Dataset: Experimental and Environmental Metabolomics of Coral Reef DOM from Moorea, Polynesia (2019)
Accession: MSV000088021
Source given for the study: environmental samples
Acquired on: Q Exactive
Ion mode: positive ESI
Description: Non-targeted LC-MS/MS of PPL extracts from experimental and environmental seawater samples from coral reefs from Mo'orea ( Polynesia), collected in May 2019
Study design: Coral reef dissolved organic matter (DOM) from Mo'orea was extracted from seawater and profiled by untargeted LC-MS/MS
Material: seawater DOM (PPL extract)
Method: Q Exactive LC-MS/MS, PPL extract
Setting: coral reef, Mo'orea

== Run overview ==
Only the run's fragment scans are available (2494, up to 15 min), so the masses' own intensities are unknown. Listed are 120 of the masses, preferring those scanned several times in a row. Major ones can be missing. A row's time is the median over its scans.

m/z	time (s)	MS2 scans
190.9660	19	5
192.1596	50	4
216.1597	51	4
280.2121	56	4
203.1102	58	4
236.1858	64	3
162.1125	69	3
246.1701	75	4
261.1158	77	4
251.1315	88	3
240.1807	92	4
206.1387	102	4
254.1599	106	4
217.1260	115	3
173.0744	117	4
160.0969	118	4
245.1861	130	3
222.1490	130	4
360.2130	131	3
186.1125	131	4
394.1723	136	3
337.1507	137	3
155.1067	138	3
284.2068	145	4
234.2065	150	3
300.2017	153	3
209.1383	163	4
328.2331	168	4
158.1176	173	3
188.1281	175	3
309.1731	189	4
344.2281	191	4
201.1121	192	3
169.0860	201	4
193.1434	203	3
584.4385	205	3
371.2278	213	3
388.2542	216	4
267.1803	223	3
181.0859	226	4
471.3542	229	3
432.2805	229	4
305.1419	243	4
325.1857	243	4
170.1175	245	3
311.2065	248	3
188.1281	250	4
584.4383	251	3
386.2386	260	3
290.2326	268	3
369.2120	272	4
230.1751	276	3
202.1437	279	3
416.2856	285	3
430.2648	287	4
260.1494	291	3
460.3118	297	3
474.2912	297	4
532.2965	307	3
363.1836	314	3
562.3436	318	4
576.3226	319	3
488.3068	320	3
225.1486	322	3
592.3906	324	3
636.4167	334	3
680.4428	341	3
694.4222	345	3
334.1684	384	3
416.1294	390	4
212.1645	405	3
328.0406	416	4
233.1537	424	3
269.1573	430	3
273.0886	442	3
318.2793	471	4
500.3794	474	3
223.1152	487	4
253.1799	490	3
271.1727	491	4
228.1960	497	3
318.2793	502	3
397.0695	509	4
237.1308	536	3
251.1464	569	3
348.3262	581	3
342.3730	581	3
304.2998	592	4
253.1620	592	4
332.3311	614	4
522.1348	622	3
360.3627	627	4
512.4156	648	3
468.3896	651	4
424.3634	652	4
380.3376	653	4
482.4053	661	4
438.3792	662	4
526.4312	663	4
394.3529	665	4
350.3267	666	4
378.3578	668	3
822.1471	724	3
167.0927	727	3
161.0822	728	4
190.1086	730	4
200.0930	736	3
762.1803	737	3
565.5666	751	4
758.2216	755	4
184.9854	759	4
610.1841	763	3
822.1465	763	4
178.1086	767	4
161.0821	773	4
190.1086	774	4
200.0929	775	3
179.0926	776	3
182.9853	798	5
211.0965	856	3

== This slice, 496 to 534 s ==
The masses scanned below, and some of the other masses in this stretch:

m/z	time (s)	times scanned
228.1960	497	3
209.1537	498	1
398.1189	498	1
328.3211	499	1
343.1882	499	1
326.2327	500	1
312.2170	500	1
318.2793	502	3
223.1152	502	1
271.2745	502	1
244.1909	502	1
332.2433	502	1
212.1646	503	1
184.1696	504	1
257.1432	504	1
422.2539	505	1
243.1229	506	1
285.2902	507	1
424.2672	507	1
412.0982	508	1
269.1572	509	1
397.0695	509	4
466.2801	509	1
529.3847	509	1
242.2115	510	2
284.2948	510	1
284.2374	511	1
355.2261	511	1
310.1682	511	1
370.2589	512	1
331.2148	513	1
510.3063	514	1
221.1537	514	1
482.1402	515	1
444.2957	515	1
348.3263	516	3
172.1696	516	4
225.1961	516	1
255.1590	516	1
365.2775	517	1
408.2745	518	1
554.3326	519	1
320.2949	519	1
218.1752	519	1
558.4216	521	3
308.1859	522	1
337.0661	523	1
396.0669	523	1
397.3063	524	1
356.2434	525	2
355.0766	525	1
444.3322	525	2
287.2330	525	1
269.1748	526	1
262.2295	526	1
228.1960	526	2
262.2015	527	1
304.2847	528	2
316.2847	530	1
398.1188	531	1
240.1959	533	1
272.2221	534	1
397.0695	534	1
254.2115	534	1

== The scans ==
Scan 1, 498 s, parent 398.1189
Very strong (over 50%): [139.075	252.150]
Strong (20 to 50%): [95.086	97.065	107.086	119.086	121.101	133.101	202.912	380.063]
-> Small ions: 139.075 C8H11O2+, 133.101 C10H13+, 121.101 C9H13+, 119.086 C9H11+, 107.086 C8H11+, 97.065 C6H9O+, 95.086 C7H11+. Formula: undetermined. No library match.

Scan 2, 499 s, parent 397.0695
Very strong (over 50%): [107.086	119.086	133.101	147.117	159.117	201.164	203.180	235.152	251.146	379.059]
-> Losses from the precursor: H2O to 379.059. Small ions: 159.117 C12H15+, 147.117 C11H15+, 133.101 C10H13+, 119.086 C9H11+, 107.086 C8H11+. Formula: undetermined. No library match.

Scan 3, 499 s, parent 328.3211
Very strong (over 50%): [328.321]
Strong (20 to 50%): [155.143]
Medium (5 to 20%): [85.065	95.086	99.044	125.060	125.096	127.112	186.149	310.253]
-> Tentative composition C20H42NO2+.
Fragment ions: 85.065 C5H9O+ | 95.086 C7H11+ | 99.044 C5H7O2+ | 125.096 C8H13O+ | 127.112 C8H15O+ | 155.143 C10H19O+ | 186.149 C10H20NO2+ | 328.321 C20H42NO2+ (precursor)

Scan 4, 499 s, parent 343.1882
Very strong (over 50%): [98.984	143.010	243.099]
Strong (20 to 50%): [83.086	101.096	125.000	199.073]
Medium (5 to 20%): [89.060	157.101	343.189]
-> Tentatively bis(2-butoxyethyl) 2-hydroxyethyl phosphate, CCCCOCCOP(=O)(OCCO)OCCOCCCC (C14H31O7P, [M+H]+). Likely class: Organic phosphoric acids and derivatives.
Fragment ions: 83.086 C6H11+ | 89.060 C4H9O2+ | 98.984 H4O4P+ | 101.096 C6H13O+ | 125.000 C2H6O4P+ | 143.010 C2H8O5P+ | 157.101 C12H13+ | 199.073 C6H16O5P+ | 243.099 C8H20O6P+ | 343.189 C14H32O7P+ (precursor)
Candidates for C14H31O7P [M+H]+, with the chance of each: bis(2-butoxyethyl) 2-hydroxyethyl phosphate, CCCCOCCOP(=O)(OCCO)OCCOCCCC (62%) | CCCCOCCOCCOP(=O)(O)OCCOCCCC (in silico) (5%) | none of these (33%)

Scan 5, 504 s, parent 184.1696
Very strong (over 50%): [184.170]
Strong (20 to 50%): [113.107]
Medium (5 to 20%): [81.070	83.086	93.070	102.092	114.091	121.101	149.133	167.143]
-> Composition C11H22NO+; not identified further.
Fragment ions: 81.070 C6H9+ | 83.086 C6H11+ | 93.070 C7H9+ | 102.092 C5H12NO+ | 114.091 C6H12NO+ | 121.101 C9H13+ | 149.133 C11H17+ | 167.143 C11H19O+ | 184.170 C11H22NO+ (precursor)
Candidates for C11H23NO2 [M+H-H2O]+, with the chance of each: 3-hydroxyundecanamide, CCCCCCCCC(O)CC(N)=O (5%) | none of these (95%)

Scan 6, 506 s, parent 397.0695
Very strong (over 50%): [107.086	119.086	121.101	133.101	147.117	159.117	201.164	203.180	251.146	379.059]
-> Losses from the precursor: H2O to 379.059. Small ions: 159.117 C12H15+, 147.117 C11H15+, 133.101 C10H13+, 121.101 C9H13+, 119.086 C9H11+, 107.086 C8H11+. Candidate ion formulas, none certain: C16H22BrN4OS+, score 0.50. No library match.

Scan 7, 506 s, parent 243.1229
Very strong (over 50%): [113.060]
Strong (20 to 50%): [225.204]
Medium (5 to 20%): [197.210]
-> Tentative composition C13H21O2S+. The selected precursor is its M+2 isotope peak.

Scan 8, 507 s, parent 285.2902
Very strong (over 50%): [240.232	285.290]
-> [M+H]+ of C17H36N2O; probably N-[3-(Dimethylamino)propyl]dodecanamide, CCCCCCCCCCCC(=O)NCCCN(C)C or a near isomer. Likely class: Fatty Acyls.
Fragment ions: 240.232 C15H30NO+ | 285.290 C17H37N2O+ (precursor)

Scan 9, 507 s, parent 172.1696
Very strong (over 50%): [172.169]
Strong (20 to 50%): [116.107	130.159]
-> Likely formula C10H21NO ([M+H]+, ion C10H22NO+). Likely class: Carboxylic acids and derivatives.
Fragment ions: 116.107 C6H14NO+ | 130.159 C8H20N+ | 172.169 C10H22NO+ (precursor)
Candidates for C10H21NO [M+H]+, with the chance of each: N,N-Dibutylacetamide, CCCCN(CCCC)C(C)=O (39%) | none of these (61%)

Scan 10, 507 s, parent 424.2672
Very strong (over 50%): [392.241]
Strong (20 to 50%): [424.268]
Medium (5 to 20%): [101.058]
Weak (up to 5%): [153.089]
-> Tentative composition C21H39NNaO6+.
Fragment ions: 153.089 C7H14NaO2+ | 392.241 C20H35NNaO5+ | 424.268 C21H39NNaO6+ (precursor)

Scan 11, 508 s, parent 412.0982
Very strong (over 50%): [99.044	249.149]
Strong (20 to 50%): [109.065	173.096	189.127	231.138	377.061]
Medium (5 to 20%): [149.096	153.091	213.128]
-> Losses from the precursor: H2O + NH3 to 377.061. Small ions: 153.091 C9H13O2+, 149.096 C10H13O+, 109.065 C7H9O+, 99.044 C5H7O2+. Candidate ion formulas, none certain: C19H23ClNO5S+, score 0.28. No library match.

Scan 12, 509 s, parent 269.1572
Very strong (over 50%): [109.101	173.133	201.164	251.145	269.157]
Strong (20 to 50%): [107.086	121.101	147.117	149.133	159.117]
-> Tentative composition C15H25O2S+.
Fragment ions: 107.086 C8H11+ | 109.101 C8H13+ | 121.101 C9H13+ | 147.117 C11H15+ | 149.133 C11H17+ | 159.117 C12H15+ | 173.133 C13H17+ | 201.164 C15H21+ | 269.157 C15H25O2S+ (precursor)

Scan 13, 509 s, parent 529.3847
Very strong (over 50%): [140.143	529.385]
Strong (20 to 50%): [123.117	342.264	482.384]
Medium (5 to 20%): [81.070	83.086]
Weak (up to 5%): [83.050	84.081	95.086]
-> Likely formula C28H52N2O7 ([M+H]+, ion C28H53N2O7+).
Fragment ions: 81.070 C6H9+ | 83.050 C5H7O+ | 83.086 C6H11+ | 84.081 C5H10N+ | 95.086 C7H11+ | 123.117 C9H15+ | 140.143 C9H18N+ | 342.264 C19H36NO4+ | 529.385 C28H53N2O7+ (precursor)

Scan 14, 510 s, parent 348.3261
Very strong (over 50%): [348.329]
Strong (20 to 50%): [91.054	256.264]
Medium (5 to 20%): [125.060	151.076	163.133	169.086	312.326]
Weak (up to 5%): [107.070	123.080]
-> Small ions: 125.060 C7H9O2+, 123.080 C8H11O+, 107.070 C4H11O3+, 91.054 C7H7+. Formula: undetermined. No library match.

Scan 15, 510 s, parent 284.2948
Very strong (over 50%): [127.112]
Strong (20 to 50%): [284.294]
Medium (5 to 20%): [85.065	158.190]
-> Composition C18H38NO+; not identified further.
Fragment ions: 85.065 C5H9O+ | 127.112 C8H15O+ | 158.190 C10H24N+ | 284.294 C18H38NO+ (precursor)

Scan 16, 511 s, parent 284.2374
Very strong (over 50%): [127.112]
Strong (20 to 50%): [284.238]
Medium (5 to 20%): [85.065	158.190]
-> Composition C20H30N+; not identified further. A better scan would help confirm this. Some main peaks are unassigned, so the spectrum may be mixed.

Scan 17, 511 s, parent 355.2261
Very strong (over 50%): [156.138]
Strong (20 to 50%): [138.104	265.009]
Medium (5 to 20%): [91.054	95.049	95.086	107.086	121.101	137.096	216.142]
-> Small ions: 156.138 C9H18NO+, 137.096 C9H13O+, 121.101 C9H13+, 107.086 C8H11+, 95.086 C7H11+, 95.049 C6H7O+, 91.054 C7H7+. Formula: undetermined. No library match.

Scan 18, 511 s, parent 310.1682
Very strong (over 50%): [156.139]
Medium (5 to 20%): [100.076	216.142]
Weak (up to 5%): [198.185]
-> Candidate ion formulas, none certain: C13H28NO5S+, score 0.77; C16H25ClN3O+, score 0.12. Top candidate: [M+H]+ of C13H27NO5S. Assuming C13H28NO5S+: fragments: 216.142 C11H22NOS+, 198.185 C12H24NO+, 156.139 C9H18NO+, 100.076 C5H10NO+. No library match.

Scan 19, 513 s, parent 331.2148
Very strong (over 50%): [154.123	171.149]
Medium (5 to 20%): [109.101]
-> Small ions: 171.149 C9H19N2O+, 154.123 C9H16NO+, 109.101 C8H13+. Candidate ion formulas, none certain: C17H32ClN2O2+, score 0.10. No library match.

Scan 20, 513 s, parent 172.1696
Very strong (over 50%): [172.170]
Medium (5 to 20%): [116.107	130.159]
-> Likely formula C10H21NO ([M+H]+, ion C10H22NO+). Likely class: Carboxylic acids and derivatives.
Fragment ions: 116.107 C6H14NO+ | 130.159 C8H20N+ | 172.170 C10H22NO+ (precursor)
Candidates for C10H21NO [M+H]+, with the chance of each: N,N-Dibutylacetamide, CCCCN(CCCC)C(C)=O (39%) | none of these (61%)

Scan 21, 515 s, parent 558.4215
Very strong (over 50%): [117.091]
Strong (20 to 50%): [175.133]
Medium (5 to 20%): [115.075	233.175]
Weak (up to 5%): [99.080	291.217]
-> Tentatively PPG (9), CC(O)COC(C)COC(C)COC(C)COC(C)COC(C)COC(C)COC(C)COC(C)CO (C27H56O10, [M+NH4]+). Likely class: Organooxygen compounds.
Fragment ions: 99.080 C6H11O+ | 115.075 C6H11O2+ | 117.091 C6H13O2+ | 175.133 C9H19O3+ | 233.175 C12H25O4+ | 291.217 C15H31O5+
Candidates for C27H56O10 [M+NH4]+, with the chance of each: PPG (9), CC(O)COC(C)COC(C)COC(C)COC(C)COC(C)COC(C)COC(C)COC(C)CO (67%) | none of these (33%)

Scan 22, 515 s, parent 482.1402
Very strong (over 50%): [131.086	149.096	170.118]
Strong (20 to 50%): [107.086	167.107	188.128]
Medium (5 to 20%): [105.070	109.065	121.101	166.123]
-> Small ions: 170.118 C9H16NO2+, 167.107 C10H15O2+, 166.123 C10H16NO+, 149.096 C10H13O+, 131.086 C10H11+, 121.101 C9H13+, 109.065 C7H9O+, 107.086 C8H11+, 105.070 C8H9+. Candidate ion formulas, none certain: C20H24N3O11+, score 0.42. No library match.

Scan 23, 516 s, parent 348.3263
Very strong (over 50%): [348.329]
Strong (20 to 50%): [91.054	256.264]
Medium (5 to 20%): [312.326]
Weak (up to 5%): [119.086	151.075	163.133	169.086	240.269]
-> Candidate ion formulas, none certain: C23H42NO+, score 0.86. Top candidate: [M+H]+ of C23H41NO. Assuming C23H42NO+: fragments: 256.264 C16H34NO+, 240.269 C16H34N+, 119.086 C9H11+, 91.054 C7H7+. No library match.

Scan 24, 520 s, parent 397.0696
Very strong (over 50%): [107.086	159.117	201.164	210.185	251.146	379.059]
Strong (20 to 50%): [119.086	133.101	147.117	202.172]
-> Losses from the precursor: H2O to 379.059. Small ions: 159.117 C12H15+, 147.117 C11H15+, 133.101 C10H13+, 119.086 C9H11+, 107.086 C8H11+. Formula: undetermined. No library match.

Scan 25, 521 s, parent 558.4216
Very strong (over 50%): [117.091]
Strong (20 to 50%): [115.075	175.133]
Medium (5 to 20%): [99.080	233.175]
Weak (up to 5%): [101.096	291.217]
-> Tentatively PPG (9), CC(O)COC(C)COC(C)COC(C)COC(C)COC(C)COC(C)COC(C)COC(C)CO (C27H56O10, [M+NH4]+). Likely class: Organooxygen compounds.
Fragment ions: 99.080 C6H11O+ | 101.096 C6H13O+ | 115.075 C6H11O2+ | 117.091 C6H13O2+ | 175.133 C9H19O3+ | 233.175 C12H25O4+ | 291.217 C15H31O5+
Candidates for C27H56O10 [M+NH4]+, with the chance of each: PPG (9), CC(O)COC(C)COC(C)COC(C)COC(C)COC(C)COC(C)COC(C)COC(C)CO (67%) | none of these (33%)

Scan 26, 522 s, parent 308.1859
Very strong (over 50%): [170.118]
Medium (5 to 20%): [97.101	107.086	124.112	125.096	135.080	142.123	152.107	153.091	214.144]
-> Composition C17H26NO4+; not identified further.
Fragment ions: 97.101 C7H13+ | 107.086 C8H11+ | 124.112 C8H14N+ | 125.096 C8H13O+ | 135.080 C9H11O+ | 142.123 C8H16NO+ | 152.107 C9H14NO+ | 153.091 C9H13O2+ | 170.118 C9H16NO2+ | 214.144 C11H20NO3+

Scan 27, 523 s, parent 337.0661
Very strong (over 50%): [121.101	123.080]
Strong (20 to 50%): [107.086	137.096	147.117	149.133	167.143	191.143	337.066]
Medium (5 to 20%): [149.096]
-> Small ions: 123.080 C8H11O+, 121.101 C9H13+, 107.086 C8H11+. Formula: undetermined. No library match.

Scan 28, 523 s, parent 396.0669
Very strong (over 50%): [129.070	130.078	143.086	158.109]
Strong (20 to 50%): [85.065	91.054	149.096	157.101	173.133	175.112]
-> Small ions: 173.133 C13H17+, 157.101 C12H13+, 149.096 C10H13O+, 143.086 C11H11+, 129.070 C10H9+, 91.054 C7H7+, 85.065 C5H9O+. Candidate ion formulas, none certain: C11H20NNaO11P+, score 0.36. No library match.

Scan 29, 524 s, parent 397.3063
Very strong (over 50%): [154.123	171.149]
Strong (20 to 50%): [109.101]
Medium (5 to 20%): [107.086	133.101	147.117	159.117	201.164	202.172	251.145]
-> Likely formula C22H40N2O4 ([M+H]+, ion C22H41N2O4+).
Fragment ions: 107.086 C8H11+ | 109.101 C8H13+ | 133.101 C10H13+ | 147.117 C11H15+ | 154.123 C9H16NO+ | 159.117 C12H15+ | 171.149 C9H19N2O+ | 201.164 C15H21+ | 202.172 C15H22+•
Candidates for C22H40N2O4 [M+H]+, with the chance of each: NC(=O)CC1(CNC(=O)CCCCCCCCCCCC(=O)O)CCCCC1 (in silico) (11%) | none of these (89%)

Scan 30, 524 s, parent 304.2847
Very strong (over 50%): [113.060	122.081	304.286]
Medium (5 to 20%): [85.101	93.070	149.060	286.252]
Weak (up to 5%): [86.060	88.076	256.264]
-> Tentative composition C17H38NO3+.
Fragment ions: 85.101 C6H13+ | 86.060 C4H8NO+ | 88.076 C4H10NO+ | 93.070 C7H9+ | 113.060 C6H9O2+ | 122.081 C4H12NO3+ | 256.264 C16H34NO+ | 304.286 C17H38NO3+ (precursor)
Candidates for C17H37NO3 [M+H]+, with the chance of each: N,N-bis(2-hydroxyethyl)tridecan-1-amine oxide, CCCCCCCCCCCCC[N+]([O-])(CCO)CCO (44%) | none of these (56%)

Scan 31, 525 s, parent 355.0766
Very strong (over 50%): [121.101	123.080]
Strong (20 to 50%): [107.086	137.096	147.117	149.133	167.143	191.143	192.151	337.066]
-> Losses from the precursor: H2O to 337.066. Small ions: 149.133 C11H17+, 147.117 C11H15+, 137.096 C9H13O+, 123.080 C8H11O+, 121.101 C9H13+, 107.086 C8H11+. Candidate ion formulas, none certain: C17H20ClO4S+, score 0.40. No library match.

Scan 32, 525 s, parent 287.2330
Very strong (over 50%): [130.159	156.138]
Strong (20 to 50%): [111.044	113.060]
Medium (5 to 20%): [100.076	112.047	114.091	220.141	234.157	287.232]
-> Likely formula C15H30N2O3 ([M+H]+, ion C15H31N2O3+).
Fragment ions: 100.076 C5H10NO+ | 111.044 C6H7O2+ | 113.060 C6H9O2+ | 114.091 C6H12NO+ | 130.159 C8H20N+ | 156.138 C9H18NO+ | 287.232 C15H31N2O3+ (precursor)

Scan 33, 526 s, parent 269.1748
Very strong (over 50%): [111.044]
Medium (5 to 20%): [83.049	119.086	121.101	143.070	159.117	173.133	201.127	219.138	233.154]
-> Likely formula C15H24O4 ([M+H]+, ion C15H25O4+).
Fragment ions: 83.049 C5H7O+ | 111.044 C6H7O2+ | 119.086 C9H11+ | 121.101 C9H13+ | 143.070 C7H11O3+ | 159.117 C12H15+ | 173.133 C13H17+ | 201.127 C14H17O+ | 219.138 C14H19O2+ | 233.154 C15H21O2+

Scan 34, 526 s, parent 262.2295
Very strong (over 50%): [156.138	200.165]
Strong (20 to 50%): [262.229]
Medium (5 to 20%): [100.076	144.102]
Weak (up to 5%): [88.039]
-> Formula: undetermined. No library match.

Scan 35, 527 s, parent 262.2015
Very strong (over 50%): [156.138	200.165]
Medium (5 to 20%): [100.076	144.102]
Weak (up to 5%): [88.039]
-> Composition C13H28NO4+; not identified further. Likely class: Carboxylic acids and derivatives.
Fragment ions: 88.039 C3H6NO2+ | 100.076 C5H10NO+ | 144.102 C7H14NO2+ | 156.138 C9H18NO+ | 200.165 C11H22NO2+

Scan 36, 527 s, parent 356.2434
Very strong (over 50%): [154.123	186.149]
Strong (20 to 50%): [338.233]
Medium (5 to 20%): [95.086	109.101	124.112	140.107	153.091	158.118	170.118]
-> Likely formula C19H33NO5 ([M+H]+, ion C19H34NO5+).
Fragment ions: 95.086 C7H11+ | 109.101 C8H13+ | 124.112 C8H14N+ | 140.107 C8H14NO+ | 153.091 C9H13O2+ | 154.123 C9H16NO+ | 158.118 C8H16NO2+ | 170.118 C9H16NO2+ | 186.149 C10H20NO2+ | 338.233 C19H32NO4+

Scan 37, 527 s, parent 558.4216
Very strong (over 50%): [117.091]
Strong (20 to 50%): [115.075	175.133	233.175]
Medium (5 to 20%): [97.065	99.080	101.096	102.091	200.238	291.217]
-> Tentatively PPG (9), CC(O)COC(C)COC(C)COC(C)COC(C)COC(C)COC(C)COC(C)COC(C)CO (C27H56O10, [M+NH4]+). Likely class: Organooxygen compounds.
Fragment ions: 97.065 C6H9O+ | 99.080 C6H11O+ | 101.096 C6H13O+ | 115.075 C6H11O2+ | 117.091 C6H13O2+ | 175.133 C9H19O3+ | 200.238 C13H30N+ | 233.175 C12H25O4+ | 291.217 C15H31O5+
Candidates for C27H56O10 [M+NH4]+, with the chance of each: PPG (9), CC(O)COC(C)COC(C)COC(C)COC(C)COC(C)COC(C)COC(C)COC(C)CO (65%) | none of these (35%)

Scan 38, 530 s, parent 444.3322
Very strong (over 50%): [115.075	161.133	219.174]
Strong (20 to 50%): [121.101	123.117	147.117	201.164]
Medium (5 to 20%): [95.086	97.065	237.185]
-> Likely formula C24H42O6 ([M+NH4]+, ion C24H46NO6+).
Fragment ions: 95.086 C7H11+ | 97.065 C6H9O+ | 115.075 C6H11O2+ | 121.101 C9H13+ | 123.117 C9H15+ | 147.117 C11H15+ | 161.133 C12H17+ | 201.164 C15H21+ | 219.174 C15H23O+ | 237.185 C15H25O2+

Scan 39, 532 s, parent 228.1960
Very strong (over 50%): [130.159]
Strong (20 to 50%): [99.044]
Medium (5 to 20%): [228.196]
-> Likely formula C13H25NO2 ([M+H]+, ion C13H26NO2+).
Fragment ions: 99.044 C5H7O2+ | 130.159 C8H20N+ | 228.196 C13H26NO2+ (precursor)
Candidates for C13H25NO2 [M+H]+, with the chance of each: N-octyl-4-oxopentanamide, CCCCCCCCNC(=O)CCC(C)=O (35%) | none of these (65%)

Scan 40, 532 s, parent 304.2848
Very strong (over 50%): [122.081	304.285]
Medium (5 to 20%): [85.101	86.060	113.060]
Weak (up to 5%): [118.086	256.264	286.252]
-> Likely formula C17H37NO3 ([M+H]+, ion C17H38NO3+). Likely class: Organonitrogen compounds.
Fragment ions: 85.101 C6H13+ | 86.060 C4H8NO+ | 113.060 C6H9O2+ | 118.086 C5H12NO2+ | 122.081 C4H12NO3+ | 256.264 C16H34NO+ | 304.285 C17H38NO3+ (precursor)
Candidates for C17H37NO3 [M+H]+, with the chance of each: N,N-bis(2-hydroxyethyl)tridecan-1-amine oxide, CCCCCCCCCCCCC[N+]([O-])(CCO)CCO (46%) | none of these (54%)

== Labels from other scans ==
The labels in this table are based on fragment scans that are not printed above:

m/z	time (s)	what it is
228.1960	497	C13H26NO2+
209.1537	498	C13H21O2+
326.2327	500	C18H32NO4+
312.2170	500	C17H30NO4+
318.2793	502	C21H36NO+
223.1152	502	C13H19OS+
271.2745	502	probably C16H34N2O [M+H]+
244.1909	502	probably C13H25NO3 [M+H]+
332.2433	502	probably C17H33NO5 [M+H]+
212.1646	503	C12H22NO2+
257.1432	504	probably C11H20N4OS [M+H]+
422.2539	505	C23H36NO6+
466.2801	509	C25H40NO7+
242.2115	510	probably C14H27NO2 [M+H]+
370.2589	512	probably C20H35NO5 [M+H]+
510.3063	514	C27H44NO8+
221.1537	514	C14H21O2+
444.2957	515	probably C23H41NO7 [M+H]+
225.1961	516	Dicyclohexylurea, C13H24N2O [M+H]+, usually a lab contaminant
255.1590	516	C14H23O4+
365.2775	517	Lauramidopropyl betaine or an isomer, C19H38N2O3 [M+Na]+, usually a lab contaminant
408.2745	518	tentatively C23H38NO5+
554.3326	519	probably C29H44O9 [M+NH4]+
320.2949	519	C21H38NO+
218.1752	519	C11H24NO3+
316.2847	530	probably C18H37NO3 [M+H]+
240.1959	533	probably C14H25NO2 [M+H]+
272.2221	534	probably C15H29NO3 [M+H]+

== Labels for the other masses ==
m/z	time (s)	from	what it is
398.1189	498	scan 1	not assigned
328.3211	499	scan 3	tentatively C20H42NO2+
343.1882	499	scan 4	tentatively bis(2-butoxyethyl) 2-hydroxyethyl phosphate, C14H31O7P [M+H]+, usually a lab contaminant
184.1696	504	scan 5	C11H22NO+
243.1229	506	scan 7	perhaps an isotope peak of C13H21O2S+
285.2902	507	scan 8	likely N-[3-(Dimethylamino)propyl]dodecanamide or an isomer, C17H36N2O [M+H]+, usually a lab contaminant
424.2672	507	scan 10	tentatively C21H39NNaO6+
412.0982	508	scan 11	not assigned
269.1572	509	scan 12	tentatively C15H25O2S+
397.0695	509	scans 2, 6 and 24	not assigned
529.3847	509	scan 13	probably C28H52N2O7 [M+H]+
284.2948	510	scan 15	C18H38NO+
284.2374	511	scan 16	probably C20H30N+ (the spectrum may be mixed)
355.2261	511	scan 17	not assigned
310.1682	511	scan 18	not assigned
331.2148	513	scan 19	not assigned
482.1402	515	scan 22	not assigned
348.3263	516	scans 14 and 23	not assigned
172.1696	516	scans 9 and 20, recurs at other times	probably C10H21NO [M+H]+ (perhaps background, or a peak's tail)
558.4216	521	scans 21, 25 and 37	tentatively PPG (9), C27H56O10 [M+NH4]+, usually a lab contaminant
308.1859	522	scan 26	C17H26NO4+
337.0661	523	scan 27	not assigned
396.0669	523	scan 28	not assigned
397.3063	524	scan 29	probably C22H40N2O4 [M+H]+
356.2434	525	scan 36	probably C19H33NO5 [M+H]+
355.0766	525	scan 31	not assigned
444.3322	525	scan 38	probably C24H42O6 [M+NH4]+
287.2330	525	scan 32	probably C15H30N2O3 [M+H]+
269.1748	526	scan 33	probably C15H24O4 [M+H]+
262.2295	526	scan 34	not assigned
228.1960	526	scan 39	probably C13H25NO2 [M+H]+
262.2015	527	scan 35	C13H28NO4+
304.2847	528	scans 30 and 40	probably C17H37NO3 [M+H]+
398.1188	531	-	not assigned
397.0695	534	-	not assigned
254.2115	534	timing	probably [M+H-H2O]+ of the molecule that gives 272.2221 (C15H29NO3)

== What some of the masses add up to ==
- At 534 s, 2 masses probably come from one molecule, C15H29NO3: 272.2221 [M+H]+ and 254.2115 [M+H-H2O]+.